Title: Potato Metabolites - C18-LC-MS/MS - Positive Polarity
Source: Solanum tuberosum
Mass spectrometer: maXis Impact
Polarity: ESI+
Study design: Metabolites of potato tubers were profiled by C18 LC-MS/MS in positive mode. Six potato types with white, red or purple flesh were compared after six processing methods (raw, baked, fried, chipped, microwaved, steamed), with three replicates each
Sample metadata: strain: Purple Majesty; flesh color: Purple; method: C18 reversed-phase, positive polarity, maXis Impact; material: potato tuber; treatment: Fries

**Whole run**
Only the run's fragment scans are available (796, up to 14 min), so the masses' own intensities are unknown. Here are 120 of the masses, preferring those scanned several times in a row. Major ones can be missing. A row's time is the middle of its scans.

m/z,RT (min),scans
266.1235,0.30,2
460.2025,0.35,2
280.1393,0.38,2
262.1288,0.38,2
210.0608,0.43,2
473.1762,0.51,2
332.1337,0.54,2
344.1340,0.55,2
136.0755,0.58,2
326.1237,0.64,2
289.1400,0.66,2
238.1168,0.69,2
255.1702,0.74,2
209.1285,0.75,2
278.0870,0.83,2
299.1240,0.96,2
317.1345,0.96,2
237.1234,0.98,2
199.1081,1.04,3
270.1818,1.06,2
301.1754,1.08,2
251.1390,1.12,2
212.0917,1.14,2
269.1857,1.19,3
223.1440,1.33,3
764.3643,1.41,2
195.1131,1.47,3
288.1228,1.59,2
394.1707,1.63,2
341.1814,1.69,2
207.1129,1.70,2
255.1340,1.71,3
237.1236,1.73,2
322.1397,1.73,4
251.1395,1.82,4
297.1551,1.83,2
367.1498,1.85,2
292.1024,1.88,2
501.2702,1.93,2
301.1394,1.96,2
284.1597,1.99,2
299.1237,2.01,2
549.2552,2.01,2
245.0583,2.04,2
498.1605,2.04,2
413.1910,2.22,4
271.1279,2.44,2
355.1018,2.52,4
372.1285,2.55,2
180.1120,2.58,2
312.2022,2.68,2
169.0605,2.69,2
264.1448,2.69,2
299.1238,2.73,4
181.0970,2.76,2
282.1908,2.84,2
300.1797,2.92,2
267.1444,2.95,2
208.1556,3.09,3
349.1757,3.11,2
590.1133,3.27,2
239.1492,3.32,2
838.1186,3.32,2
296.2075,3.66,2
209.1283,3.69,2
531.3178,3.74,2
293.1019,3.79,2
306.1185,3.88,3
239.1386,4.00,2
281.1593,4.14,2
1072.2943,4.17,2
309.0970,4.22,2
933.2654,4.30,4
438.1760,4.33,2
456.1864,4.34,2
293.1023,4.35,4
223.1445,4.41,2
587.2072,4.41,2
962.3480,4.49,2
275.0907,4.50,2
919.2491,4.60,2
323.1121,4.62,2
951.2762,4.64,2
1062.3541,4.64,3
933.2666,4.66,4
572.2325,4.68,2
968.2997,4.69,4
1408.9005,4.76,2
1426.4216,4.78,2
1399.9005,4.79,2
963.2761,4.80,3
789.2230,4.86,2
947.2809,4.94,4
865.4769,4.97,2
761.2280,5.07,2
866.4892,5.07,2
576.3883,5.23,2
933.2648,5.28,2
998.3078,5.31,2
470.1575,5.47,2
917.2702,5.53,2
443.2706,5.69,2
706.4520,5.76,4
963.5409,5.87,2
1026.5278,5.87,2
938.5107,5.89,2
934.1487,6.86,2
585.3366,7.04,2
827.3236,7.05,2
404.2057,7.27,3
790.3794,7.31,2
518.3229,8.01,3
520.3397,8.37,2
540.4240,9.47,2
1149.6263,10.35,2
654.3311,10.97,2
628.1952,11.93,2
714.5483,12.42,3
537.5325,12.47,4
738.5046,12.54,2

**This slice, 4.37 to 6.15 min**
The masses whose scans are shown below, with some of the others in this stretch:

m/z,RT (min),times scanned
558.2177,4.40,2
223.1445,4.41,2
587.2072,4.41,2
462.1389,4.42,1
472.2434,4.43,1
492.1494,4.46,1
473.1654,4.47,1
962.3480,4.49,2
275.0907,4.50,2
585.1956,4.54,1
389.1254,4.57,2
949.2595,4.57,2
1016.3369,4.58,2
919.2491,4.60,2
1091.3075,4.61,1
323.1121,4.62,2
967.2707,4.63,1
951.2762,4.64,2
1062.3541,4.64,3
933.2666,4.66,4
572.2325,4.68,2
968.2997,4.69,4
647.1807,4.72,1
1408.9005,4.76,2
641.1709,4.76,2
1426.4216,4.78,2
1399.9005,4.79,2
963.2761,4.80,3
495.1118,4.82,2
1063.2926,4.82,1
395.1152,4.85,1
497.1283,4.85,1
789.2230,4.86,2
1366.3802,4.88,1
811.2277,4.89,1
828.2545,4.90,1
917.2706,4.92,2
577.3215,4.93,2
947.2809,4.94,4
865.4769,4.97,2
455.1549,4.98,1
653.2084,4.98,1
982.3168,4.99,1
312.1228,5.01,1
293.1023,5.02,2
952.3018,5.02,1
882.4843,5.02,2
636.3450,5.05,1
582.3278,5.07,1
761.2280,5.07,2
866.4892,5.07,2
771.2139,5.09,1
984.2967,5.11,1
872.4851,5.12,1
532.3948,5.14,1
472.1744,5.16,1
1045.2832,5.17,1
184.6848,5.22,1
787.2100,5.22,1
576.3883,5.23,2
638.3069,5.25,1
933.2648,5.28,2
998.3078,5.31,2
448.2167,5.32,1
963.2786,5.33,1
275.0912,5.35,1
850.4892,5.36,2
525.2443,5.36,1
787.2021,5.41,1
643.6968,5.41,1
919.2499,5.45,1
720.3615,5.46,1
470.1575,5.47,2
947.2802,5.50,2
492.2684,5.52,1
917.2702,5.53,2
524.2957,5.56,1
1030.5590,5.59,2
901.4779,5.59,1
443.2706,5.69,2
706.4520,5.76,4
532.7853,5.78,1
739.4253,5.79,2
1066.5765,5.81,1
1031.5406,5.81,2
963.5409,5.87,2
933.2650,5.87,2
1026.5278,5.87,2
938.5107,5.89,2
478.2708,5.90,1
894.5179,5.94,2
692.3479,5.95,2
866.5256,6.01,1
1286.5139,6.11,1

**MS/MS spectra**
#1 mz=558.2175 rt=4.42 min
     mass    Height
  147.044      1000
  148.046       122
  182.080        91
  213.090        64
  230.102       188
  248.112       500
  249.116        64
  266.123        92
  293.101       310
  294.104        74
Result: C25H36NO13+; most likely C25H35NO13 as [M+H]+. No structure assigned.
Peaks: 147.044 C9H7O2+ | 213.090 C14H13O2+ | 230.102 C10H16NO5+ | 248.112 C10H18NO6+ | 266.123 C10H20NO7+ | 293.101 C15H17O6+

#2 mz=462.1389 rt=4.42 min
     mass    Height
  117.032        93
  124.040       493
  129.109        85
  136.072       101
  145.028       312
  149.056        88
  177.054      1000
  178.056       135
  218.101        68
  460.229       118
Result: Tentative composition C22H24NO10+.
Peaks: 117.032 C8H5O+ | 124.040 C6H6NO2+ | 145.028 C9H5O2+ | 177.054 C10H9O3+ | 218.101 C9H16NO5+

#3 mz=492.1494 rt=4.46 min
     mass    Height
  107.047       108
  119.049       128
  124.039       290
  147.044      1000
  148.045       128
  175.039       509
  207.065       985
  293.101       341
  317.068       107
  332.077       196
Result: C23H26NO11+; most likely C23H25NO11 as [M+H]+. No structure assigned. This scan alone may not settle the call.
Possible structures for C23H25NO11 [M+H]+ (probability): COc1cc(C=CC(=O)OCC2OC(OC(=O)c3cccnc3)C(O)C(O)C2O)cc(OC)c1O (in silico), p=0.17 | none of these, p=0.83
Peaks: 119.049 C8H7O+ | 124.039 C6H6NO2+ | 147.044 C9H7O2+ | 175.039 C10H7O3+ | 207.065 C11H11O4+ | 293.101 C15H17O6+ | 332.077 C16H14NO7+

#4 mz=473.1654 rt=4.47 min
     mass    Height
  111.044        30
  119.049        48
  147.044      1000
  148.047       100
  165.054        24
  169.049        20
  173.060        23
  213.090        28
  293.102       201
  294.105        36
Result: C21H29O12+; most likely C21H28O12 as [M+H]+. No structure assigned.
Possible structures for C21H28O12 [M+H]+ (probability): CC1OC(OCC2OC(O)C(O)C(O)C2O)C(O)C(O)C1OC(=O)C=Cc1ccc(O)cc1 (in silico), p=0.10 | CC1OC(OCC2OC(O)C(O)C(O)C2O)C(OC(=O)C=Cc2ccc(O)cc2)C(O)C1O (in silico), p=0.05 | none of these, p=0.85
Peaks: 119.049 C8H7O+ | 147.044 C9H7O2+ | 293.102 C15H17O6+

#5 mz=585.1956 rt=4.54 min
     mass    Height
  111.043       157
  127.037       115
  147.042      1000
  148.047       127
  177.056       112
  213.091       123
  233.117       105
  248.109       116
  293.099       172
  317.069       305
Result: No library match. Formula: undetermined.

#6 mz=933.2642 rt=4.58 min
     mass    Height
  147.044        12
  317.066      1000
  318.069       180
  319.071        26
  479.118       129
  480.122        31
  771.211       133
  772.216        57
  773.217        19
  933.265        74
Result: [M]+, C43H49O23, COc1cc(-c2[o+]c3cc(O)cc(OC4OC(CO)C(O)C(O)C4O)c3cc2OC2OC(COC3OC(C)C(OC(=O)C=Cc4ccc(O)cc4)C(O)C3O)C(O)C(O)C2O)cc(O)c1O, Petunidin-3-coumaroyl rutinoside-5-glucoside [level 2] A positional isomer or stereoisomer could give the same spectrum. Class: Phenylpropanoids and polyketides / Flavonoids.
Peaks: 317.066 C16H13O7+ | 479.118 C22H23O12+ | 771.211 C37H39O18+ | 933.265 C43H49O23+ (precursor)

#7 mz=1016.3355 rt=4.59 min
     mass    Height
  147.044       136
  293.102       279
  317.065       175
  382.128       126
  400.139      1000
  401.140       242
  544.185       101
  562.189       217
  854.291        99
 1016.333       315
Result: Tentative composition C48H58NO23+. Class: Flavonoids.
Peaks: 147.044 C9H7O2+ | 293.102 C15H17O6+ | 317.065 C16H13O7+ | 382.128 C21H20NO6+ | 400.139 C21H22NO7+ | 562.189 C27H32NO12+ | 1016.333 C48H58NO23+ (precursor)

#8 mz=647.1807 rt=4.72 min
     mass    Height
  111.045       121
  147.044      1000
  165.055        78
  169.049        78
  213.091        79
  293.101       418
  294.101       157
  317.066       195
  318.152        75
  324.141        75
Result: Tentative composition C27H35O18+.
Peaks: 147.044 C9H7O2+ | 165.055 C9H9O3+ | 169.049 C8H9O4+ | 213.091 C14H13O2+ | 293.101 C15H17O6+ | 317.066 C16H13O7+

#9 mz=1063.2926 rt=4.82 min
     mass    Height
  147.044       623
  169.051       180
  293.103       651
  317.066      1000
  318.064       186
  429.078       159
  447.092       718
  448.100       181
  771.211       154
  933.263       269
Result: Tentative composition C48H55O27+.
Peaks: 147.044 C9H7O2+ | 317.066 C16H13O7+ | 447.092 C21H19O11+ | 448.100 C21H20O11+• | 771.211 C37H39O18+ | 933.263 C43H49O23+

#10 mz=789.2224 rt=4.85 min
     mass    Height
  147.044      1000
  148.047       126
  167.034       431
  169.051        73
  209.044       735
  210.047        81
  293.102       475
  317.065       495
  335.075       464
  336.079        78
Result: C37H41O19+; most likely C37H40O19 as [M+H]+. No structure assigned. Class: Flavonoids.
Peaks: 147.044 C9H7O2+ | 167.034 C8H7O4+ | 209.044 C10H9O5+ | 293.102 C15H17O6+ | 317.065 C16H13O7+ | 335.075 C16H15O8+

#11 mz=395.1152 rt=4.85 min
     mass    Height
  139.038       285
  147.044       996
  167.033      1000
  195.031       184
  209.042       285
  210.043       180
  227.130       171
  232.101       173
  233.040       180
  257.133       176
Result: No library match. Formula: undetermined.

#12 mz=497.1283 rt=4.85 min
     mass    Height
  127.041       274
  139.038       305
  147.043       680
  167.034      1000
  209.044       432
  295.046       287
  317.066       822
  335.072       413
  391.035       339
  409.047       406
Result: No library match. Formula: undetermined. Losses from the precursor: C6H12O6 to 317.066.

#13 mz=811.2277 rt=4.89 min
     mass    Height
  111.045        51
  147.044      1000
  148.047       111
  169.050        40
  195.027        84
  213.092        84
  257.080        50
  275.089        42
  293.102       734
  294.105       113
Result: Tentative composition C36H43O21+.
Peaks: 111.045 C6H7O2+ | 147.044 C9H7O2+ | 169.050 C8H9O4+ | 213.092 C14H13O2+ | 257.080 C15H13O4+ | 275.089 C15H15O5+ | 293.102 C15H17O6+

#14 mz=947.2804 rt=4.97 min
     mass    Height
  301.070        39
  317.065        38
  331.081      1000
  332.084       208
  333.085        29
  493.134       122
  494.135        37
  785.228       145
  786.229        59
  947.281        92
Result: Ion formula C44H51O23+; adduct and structure open. Class: Flavonoids.
Peaks: 331.081 C17H15O7+ | 493.134 C23H25O12+ | 785.228 C38H41O18+ | 947.281 C44H51O23+ (precursor)

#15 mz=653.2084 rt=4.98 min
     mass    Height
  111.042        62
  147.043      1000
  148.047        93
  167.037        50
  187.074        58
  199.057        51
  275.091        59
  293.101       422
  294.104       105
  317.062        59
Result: Ion formula C30H37O16+; adduct and structure open.
Peaks: 147.043 C9H7O2+ | 275.091 C15H15O5+ | 293.101 C15H17O6+

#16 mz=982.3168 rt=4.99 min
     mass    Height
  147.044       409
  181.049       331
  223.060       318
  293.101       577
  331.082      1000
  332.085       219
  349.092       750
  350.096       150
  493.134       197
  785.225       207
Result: Ion formula C44H56NO24+; adduct and structure open. Another ion of the same compound would help confirm this.
Peaks: 147.044 C9H7O2+ | 181.049 C9H9O4+ | 223.060 C11H11O5+ | 293.101 C15H17O6+ | 331.082 C17H15O7+ | 349.092 C17H17O8+ | 493.134 C23H25O12+ | 785.225 C38H41O18+

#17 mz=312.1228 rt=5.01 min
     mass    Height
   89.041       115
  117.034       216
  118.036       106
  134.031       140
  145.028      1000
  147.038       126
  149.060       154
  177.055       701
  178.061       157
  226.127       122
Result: Ion formula C18H18NO4+; adduct and structure open. Class: Cinnamic acids and derivatives.
Peaks: 117.034 C8H5O+ | 145.028 C9H5O2+ | 149.060 C9H9O2+ | 177.055 C10H9O3+

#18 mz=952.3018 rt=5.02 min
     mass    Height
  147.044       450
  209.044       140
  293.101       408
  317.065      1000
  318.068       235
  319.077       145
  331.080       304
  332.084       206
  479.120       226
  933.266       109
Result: Tentative composition C43H54NO23+. Another ion of the same compound would help confirm this.
Peaks: 147.044 C9H7O2+ | 209.044 C10H9O5+ | 293.101 C15H17O6+ | 317.065 C16H13O7+ | 331.080 C17H15O7+

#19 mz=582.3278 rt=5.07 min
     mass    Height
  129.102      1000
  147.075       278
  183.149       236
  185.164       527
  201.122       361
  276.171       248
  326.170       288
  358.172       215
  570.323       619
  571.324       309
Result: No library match. Formula: undetermined.

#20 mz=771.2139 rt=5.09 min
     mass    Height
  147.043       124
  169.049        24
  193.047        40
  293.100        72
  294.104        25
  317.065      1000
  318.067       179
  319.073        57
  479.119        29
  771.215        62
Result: Ion formula C37H39O18+; adduct and structure open. Class: Flavonoids.
Peaks: 147.043 C9H7O2+ | 293.100 C15H17O6+ | 317.065 C16H13O7+ | 771.215 C37H39O18+ (precursor)

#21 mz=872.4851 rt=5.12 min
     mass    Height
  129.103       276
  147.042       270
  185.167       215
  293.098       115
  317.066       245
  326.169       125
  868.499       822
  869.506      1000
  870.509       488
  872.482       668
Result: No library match. Formula: undetermined. By mass alone: 129.103 C6H13N2O+.

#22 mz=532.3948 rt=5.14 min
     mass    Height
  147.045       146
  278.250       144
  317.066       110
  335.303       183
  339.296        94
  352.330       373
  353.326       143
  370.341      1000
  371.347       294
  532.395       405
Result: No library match. Formula: undetermined. Losses from the precursor: C6H10O5 to 370.341, C6H12O6 to 352.330.

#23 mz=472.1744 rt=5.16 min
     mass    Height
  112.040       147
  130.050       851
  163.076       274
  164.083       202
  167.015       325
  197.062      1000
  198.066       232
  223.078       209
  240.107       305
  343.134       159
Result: Tentatively CC(C)(C)c1cc(O)c(SCC(NC(=O)CCC(N)C(=O)O)C(=O)NCC(=O)O)cc1O or a related isomer (C20H29N3O8S, [M+H]+). Class: Carboxylic acids and derivatives.
Possible structures for C20H29N3O8S [M+H]+ (probability): CC(C)(C)c1cc(O)c(SCC(NC(=O)CCC(N)C(=O)O)C(=O)NCC(=O)O)cc1O, p=0.11 | none of these, p=0.89
Peaks: 112.040 C5H6NO2+ | 130.050 C5H8NO3+ | 164.083 C10H12O2+• | 167.015 C6H5N3OS+• | 197.062 C10H13O2S+ | 223.078 C12H15O2S+ | 240.107 C8H18NO7+ | 343.134 C18H21N3O2S+•

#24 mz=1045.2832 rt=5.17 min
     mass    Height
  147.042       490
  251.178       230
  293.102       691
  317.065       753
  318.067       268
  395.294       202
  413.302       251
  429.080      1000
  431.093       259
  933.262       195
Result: Tentative composition C48H53O26+.
Peaks: 251.178 C19H23+ | 293.102 C15H17O6+ | 317.065 C16H13O7+ | 395.294 C27H39O2+ | 413.302 C27H41O3+ | 429.080 C21H17O10+ | 933.262 C43H49O23+

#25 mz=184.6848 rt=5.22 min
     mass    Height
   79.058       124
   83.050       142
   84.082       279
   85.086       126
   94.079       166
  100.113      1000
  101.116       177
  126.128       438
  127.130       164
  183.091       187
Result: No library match. Formula: undetermined.

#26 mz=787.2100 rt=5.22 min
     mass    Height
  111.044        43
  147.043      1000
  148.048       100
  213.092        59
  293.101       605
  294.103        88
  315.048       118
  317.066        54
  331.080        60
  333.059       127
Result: C37H39O19+; most likely C37H38O19 as [M+H]+. No structure assigned.
Peaks: 111.044 C6H7O2+ | 147.043 C9H7O2+ | 293.101 C15H17O6+ | 315.048 C16H11O7+ | 317.066 C16H13O7+ | 331.080 C17H15O7+ | 333.059 C16H13O8+

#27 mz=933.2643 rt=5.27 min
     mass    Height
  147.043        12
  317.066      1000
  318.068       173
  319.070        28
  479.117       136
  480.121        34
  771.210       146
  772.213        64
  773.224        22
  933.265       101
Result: [M]+, C43H49O23, [o+]1c(-c2cc(O)c(O)c(OC)c2)c(OC2OC(COC3OC(C)C(OC(=O)C=Cc4ccc(O)cc4)C(O)C3O)C(O)C(O)C2O)cc2c(OC3OC(CO)C(O)C(O)C3O)cc(O)cc12, Petunidin-3-coumaroyl rutinoside-5-glucoside [level 2] Isomers are not excluded. Compound class: Flavonoids.
Peaks: 317.066 C16H13O7+ | 479.117 C22H23O12+ | 771.210 C37H39O18+ | 933.265 C43H49O23+ (precursor)

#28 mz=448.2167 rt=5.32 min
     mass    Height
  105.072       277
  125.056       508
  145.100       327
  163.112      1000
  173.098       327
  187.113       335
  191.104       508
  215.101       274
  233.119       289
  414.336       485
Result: Tentative composition C20H34NO10+. This scan alone may not settle the call. Much of the strong signal is not assigned to this ion.

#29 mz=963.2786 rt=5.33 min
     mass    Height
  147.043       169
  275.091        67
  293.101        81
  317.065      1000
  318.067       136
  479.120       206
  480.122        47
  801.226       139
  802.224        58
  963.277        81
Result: Tentatively COc1cc(C=CC(=O)OC2C(C)OC(OCC3OC(Oc4cc5c(OC6OC(CO)C(O)C(O)C6O)cc(O)cc5[o+]c4-c4cc(O)c(O)c(OC)c4)C(O)C(O)C3O)C(O)C2O)ccc1O or a related isomer (C44H51O24, [M]+). Class: Flavonoids.
Possible structures for C44H51O24 [M]+ (probability): COc1cc(C=CC(=O)OC2C(C)OC(OCC3OC(Oc4cc5c(OC6OC(CO)C(O)C(O)C6O)cc(O)cc5[o+]c4-c4cc(O)c(O)c(OC)c4)C(O)C(O)C3O)C(O)C2O)ccc1O, p=0.17 | COc1ccc(C=CC(=O)OC2C(C)OC(OCC3OC(Oc4cc5c(OC6OC(CO)C(O)C(O)C6O)cc(O)cc5[o+]c4-c4cc(O)c(O)c(OC)c4)C(O)C(O)C3O)C(O)C2O)cc1O, p=0.04 | COc1cc(C=CC(=O)OC2C(O)C(C)OC(OC3C(CO)OC(Oc4cc5c(OC6OC(CO)C(O)C(O)C6O)cc(O)cc5[o+]c4-c4cc(O)c(O)c(OC)c4)C(O)C3O)C2O)ccc1O, p=0.04 | none of these, p=0.75
Peaks: 147.043 C9H7O2+ | 275.091 C15H15O5+ | 293.101 C15H17O6+ | 317.065 C16H13O7+ | 479.120 C22H23O12+ | 963.277 C44H51O24+ (precursor)

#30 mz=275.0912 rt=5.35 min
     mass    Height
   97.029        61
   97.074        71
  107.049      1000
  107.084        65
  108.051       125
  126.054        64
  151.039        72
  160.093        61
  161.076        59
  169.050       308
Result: C15H15O5+; most likely C15H14O5 as [M+H]+. No structure assigned.
Possible structures for C15H14O5 [M+H]+ (probability): phloretin, O=C(CCc1ccc(O)cc1)c1c(O)cc(O)cc1O, p=0.35 | none of these, p=0.65
Peaks: 107.049 C7H7O+ | 151.039 C8H7O3+ | 169.050 C8H9O4+

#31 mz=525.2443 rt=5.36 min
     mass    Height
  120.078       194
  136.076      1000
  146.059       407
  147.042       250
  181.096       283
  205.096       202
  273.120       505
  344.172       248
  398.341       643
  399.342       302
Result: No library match. Formula: undetermined. By mass alone: 136.076 C8H10NO+. Often a marker: 136.076 (tyrosine immonium); isomers are possible.

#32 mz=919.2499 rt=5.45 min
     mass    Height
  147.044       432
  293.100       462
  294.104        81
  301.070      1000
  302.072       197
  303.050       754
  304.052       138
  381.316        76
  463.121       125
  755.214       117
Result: Tentative composition C42H47O23+. Class: Flavonoids.
Peaks: 147.044 C9H7O2+ | 293.100 C15H17O6+ | 301.070 C16H13O6+ | 303.050 C15H11O7+ | 463.121 C22H23O11+ | 755.214 C37H39O17+

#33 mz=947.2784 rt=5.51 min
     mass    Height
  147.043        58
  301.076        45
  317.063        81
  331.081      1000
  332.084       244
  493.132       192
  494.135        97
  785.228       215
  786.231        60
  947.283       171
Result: Tentatively Malvidin-3-(p-coumaroyl)-rutinoside-5-glucoside, COc1cc(-c2[o+]c3cc(O)cc(OC4OC(CO)C(O)C(O)C4O)c3cc2OC2OC(COC3OC(C)C(OC(=O)C=Cc4ccc(O)cc4)C(O)C3O)C(O)C(O)C2O)cc(OC)c1O or a related isomer (C44H51O23, [M]+). Class: Flavonoids.
Possible structures for C44H51O23 [M]+ (probability): Malvidin-3-(p-coumaroyl)-rutinoside-5-glucoside, COc1cc(-c2[o+]c3cc(O)cc(OC4OC(CO)C(O)C(O)C4O)c3cc2OC2OC(COC3OC(C)C(OC(=O)C=Cc4ccc(O)cc4)C(O)C3O)C(O)C(O)C2O)cc(OC)c1O, p=0.32 | COc1cc(-c2[o+]c3cc(O)cc(OC4OC(CO)C(O)C(O)C4O)c3cc2OC2OC(COC3OC(C)C(O)C(O)C3O)C(O)C(OC(=O)C=Cc3ccc(O)cc3)C2O)cc(OC)c1O, p=0.04 | none of these, p=0.64
Peaks: 147.043 C9H7O2+ | 301.076 C9H17O11+ | 331.081 C17H15O7+ | 493.132 C23H25O12+ | 785.228 C38H41O18+ | 947.283 C44H51O23+ (precursor)

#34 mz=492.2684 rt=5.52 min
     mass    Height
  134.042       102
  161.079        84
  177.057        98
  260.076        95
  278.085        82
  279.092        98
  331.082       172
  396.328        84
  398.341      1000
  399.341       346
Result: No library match. Formula: undetermined.

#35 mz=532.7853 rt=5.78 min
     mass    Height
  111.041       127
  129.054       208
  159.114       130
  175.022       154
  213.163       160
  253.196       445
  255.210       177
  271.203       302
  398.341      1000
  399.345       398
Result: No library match. Formula: undetermined.

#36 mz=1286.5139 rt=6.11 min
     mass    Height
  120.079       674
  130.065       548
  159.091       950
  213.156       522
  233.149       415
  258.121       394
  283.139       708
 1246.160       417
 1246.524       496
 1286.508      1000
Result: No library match. Formula: undetermined. By mass alone: 159.091 C10H11N2+, 130.065 C9H8N+. Often a marker: 159.091 (tryptophan immonium), 130.065 (indole methylene); isomers are possible.

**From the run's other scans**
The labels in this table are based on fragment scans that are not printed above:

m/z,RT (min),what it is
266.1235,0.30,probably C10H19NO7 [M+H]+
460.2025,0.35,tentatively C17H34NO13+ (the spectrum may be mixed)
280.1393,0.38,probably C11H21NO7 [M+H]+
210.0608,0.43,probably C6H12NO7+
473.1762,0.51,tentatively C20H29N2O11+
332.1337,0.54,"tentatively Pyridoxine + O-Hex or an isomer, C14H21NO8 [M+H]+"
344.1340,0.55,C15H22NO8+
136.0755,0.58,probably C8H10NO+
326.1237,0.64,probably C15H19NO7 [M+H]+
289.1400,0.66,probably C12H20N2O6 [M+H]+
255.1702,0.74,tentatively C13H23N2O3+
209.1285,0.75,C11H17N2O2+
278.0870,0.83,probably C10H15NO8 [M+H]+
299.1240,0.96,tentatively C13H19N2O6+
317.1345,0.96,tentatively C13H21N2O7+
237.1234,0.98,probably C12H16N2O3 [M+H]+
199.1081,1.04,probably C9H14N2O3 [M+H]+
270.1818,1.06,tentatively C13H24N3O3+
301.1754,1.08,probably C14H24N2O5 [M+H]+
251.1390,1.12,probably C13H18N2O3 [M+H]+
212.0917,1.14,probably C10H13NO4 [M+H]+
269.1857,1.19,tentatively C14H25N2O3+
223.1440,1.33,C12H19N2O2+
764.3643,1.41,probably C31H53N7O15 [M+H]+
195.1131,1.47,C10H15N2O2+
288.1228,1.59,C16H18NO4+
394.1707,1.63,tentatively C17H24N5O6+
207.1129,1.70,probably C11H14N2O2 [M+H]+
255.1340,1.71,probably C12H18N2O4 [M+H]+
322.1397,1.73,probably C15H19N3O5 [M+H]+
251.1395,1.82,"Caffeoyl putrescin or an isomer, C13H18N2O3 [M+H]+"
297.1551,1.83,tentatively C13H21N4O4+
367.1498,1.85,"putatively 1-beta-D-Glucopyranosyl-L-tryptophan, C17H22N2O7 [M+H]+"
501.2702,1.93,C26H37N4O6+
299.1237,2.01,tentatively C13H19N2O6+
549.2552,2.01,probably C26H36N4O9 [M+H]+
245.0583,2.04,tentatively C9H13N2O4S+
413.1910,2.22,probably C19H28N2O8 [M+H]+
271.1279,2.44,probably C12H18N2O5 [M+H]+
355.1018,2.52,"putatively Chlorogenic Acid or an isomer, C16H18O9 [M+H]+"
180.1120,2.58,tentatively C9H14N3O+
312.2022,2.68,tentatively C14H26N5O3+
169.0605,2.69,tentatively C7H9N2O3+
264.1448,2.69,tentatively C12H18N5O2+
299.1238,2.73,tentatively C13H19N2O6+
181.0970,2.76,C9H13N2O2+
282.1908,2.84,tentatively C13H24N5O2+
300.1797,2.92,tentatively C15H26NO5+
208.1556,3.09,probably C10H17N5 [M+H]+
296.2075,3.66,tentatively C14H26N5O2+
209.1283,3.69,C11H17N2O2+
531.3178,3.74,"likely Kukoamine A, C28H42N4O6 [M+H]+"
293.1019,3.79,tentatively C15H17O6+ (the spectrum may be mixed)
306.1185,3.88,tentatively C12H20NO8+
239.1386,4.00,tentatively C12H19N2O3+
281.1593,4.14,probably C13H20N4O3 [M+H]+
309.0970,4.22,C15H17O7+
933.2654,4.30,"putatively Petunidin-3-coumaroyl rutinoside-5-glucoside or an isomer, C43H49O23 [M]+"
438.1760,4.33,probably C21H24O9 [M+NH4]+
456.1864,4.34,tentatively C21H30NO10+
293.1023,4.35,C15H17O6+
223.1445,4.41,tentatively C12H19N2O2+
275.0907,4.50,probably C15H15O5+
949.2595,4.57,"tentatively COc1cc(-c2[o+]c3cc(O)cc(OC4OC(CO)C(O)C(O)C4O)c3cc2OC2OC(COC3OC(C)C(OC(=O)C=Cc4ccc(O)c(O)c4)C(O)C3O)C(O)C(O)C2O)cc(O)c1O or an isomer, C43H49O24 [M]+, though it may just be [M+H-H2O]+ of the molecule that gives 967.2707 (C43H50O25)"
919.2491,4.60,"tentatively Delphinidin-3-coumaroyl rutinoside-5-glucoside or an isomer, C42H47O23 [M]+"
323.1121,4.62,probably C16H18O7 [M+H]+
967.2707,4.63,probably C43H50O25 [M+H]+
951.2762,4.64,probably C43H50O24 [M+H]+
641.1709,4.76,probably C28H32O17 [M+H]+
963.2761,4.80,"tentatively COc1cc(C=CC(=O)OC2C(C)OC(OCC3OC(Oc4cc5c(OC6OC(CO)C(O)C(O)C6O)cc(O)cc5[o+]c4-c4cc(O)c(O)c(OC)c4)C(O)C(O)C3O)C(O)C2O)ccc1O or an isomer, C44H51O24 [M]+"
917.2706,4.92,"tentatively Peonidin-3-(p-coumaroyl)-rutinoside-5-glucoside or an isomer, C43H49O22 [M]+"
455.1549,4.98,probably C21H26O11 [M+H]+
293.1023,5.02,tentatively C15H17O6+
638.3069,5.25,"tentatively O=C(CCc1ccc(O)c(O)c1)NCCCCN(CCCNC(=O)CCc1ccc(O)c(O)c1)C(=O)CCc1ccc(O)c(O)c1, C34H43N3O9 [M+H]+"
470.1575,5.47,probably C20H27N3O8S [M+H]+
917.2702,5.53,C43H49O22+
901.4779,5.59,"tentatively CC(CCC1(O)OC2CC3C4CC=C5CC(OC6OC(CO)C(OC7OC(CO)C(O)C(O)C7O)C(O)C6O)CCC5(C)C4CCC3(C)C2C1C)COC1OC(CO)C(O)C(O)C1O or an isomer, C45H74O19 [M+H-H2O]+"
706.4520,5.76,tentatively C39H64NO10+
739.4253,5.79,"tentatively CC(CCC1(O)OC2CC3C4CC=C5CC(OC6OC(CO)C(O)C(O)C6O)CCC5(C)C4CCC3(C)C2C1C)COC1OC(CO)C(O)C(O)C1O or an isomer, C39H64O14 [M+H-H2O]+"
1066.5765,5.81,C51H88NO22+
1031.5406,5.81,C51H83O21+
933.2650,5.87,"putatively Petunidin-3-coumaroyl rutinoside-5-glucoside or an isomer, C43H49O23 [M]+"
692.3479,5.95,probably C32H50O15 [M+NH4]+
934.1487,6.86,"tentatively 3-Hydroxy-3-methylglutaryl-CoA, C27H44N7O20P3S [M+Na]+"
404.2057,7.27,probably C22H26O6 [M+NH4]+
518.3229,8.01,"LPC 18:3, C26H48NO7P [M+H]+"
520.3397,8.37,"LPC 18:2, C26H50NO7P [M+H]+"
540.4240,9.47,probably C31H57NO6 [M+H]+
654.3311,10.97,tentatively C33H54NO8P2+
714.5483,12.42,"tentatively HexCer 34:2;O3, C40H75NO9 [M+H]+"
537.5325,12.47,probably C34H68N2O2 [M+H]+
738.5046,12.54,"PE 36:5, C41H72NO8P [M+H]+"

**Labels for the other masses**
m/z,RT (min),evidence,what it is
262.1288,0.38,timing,probably [M+H-H2O]+ of the molecule that gives 280.1393 (C11H21NO7)
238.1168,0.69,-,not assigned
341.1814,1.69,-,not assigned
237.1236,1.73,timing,probably [M+H-H2O]+ of the molecule that gives 255.1340 (C12H18N2O4)
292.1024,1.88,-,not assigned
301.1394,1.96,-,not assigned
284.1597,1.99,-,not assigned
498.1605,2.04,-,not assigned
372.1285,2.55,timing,probably [M+NH4]+ of the molecule that gives 355.1018 (putatively Chlorogenic Acid or an isomer)
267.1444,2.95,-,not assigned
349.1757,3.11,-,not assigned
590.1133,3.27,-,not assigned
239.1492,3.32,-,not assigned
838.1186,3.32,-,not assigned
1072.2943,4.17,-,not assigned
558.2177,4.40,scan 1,probably C25H35NO13 [M+H]+
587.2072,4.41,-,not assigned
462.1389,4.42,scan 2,tentatively C22H24NO10+
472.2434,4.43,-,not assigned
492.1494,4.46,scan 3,probably C23H25NO11 [M+H]+
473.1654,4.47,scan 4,probably C21H28O12 [M+H]+
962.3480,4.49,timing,probably [2M+NH4]+ of the molecule that gives 473.1654 (C21H28O12)
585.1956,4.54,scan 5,not assigned
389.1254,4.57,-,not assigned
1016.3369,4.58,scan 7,tentatively C48H58NO23+
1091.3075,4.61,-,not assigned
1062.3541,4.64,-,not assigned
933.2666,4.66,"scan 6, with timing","putatively Petunidin-3-coumaroyl rutinoside-5-glucoside or an isomer, C43H49O23 [M]+, though it may just be [M+H-H2O]+ of the molecule that gives 951.2762 (C43H50O24)"
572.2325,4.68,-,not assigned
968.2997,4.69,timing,probably [M+NH4]+ of the molecule that gives 951.2762 (C43H50O24)
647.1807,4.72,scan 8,tentatively C27H35O18+
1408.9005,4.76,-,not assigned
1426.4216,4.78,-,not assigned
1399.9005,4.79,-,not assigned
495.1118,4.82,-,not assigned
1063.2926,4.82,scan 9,tentatively C48H55O27+
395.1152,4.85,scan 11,not assigned
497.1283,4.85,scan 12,not assigned
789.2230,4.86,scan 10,probably C37H40O19 [M+H]+
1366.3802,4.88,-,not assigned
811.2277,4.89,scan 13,tentatively C36H43O21+
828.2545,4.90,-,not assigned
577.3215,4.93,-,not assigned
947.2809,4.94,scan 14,C44H51O23+
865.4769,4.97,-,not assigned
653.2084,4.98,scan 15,C30H37O16+
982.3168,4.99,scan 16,probably C44H56NO24+
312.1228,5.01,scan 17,C18H18NO4+
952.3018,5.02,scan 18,tentatively C43H54NO23+
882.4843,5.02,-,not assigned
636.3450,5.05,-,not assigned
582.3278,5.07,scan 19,not assigned
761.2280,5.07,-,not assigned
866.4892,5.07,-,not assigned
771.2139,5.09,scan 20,C37H39O18+
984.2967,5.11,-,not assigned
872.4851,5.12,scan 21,not assigned
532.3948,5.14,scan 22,not assigned
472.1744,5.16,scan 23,"tentatively CC(C)(C)c1cc(O)c(SCC(NC(=O)CCC(N)C(=O)O)C(=O)NCC(=O)O)cc1O or an isomer, C20H29N3O8S [M+H]+"
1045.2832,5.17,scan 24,tentatively C48H53O26+
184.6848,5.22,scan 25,not assigned
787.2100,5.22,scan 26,probably C37H38O19 [M+H]+
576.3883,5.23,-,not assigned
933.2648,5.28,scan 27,"putatively Petunidin-3-coumaroyl rutinoside-5-glucoside or an isomer, C43H49O23 [M]+"
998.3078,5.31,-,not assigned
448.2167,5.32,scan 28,tentatively C20H34NO10+ (the spectrum may be mixed)
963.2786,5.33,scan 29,"tentatively COc1cc(C=CC(=O)OC2C(C)OC(OCC3OC(Oc4cc5c(OC6OC(CO)C(O)C(O)C6O)cc(O)cc5[o+]c4-c4cc(O)c(O)c(OC)c4)C(O)C(O)C3O)C(O)C2O)ccc1O or an isomer, C44H51O24 [M]+"
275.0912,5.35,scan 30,probably C15H14O5 [M+H]+
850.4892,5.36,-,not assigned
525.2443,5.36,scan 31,not assigned
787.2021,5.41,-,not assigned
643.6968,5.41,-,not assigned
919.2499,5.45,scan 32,tentatively C42H47O23+
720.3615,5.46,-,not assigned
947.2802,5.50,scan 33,"tentatively Malvidin-3-(p-coumaroyl)-rutinoside-5-glucoside or an isomer, C44H51O23 [M]+"
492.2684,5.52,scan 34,not assigned
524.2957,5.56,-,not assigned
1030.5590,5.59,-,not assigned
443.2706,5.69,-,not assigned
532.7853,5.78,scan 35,not assigned
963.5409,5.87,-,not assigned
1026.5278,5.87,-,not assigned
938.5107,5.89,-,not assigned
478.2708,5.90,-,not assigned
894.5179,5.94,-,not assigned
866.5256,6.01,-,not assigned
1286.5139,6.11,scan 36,not assigned
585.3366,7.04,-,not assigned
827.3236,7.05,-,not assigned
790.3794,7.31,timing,probably [2M+NH4]+ of the molecule that gives 404.2057 (C22H26O6)
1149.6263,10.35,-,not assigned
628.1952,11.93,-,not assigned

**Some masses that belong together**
- At 0.38 min, 2 masses probably come from one molecule, C11H21NO7: 280.1393 [M+H]+ and 262.1288 [M+H-H2O]+.
- At 1.71 min, 2 masses probably come from one molecule, C12H18N2O4: 255.1340 [M+H]+ and 237.1236 [M+H-H2O]+.
- At 2.52 min, 2 masses probably come from one molecule, putatively Chlorogenic Acid or an isomer (C16H18O9): 355.1018 [M+H]+ and 372.1285 [M+NH4]+.
- At 4.47 min, 2 masses probably come from one molecule, C21H28O12: 473.1654 [M+H]+ and 962.3480 [2M+NH4]+.
- At 4.64 min, 2 masses probably come from one molecule, C43H50O24: 951.2762 [M+H]+ and 968.2997 [M+NH4]+.
- At 7.27 min, 2 masses probably come from one molecule, C22H26O6: 404.2057 [M+NH4]+ and 790.3794 [2M+NH4]+.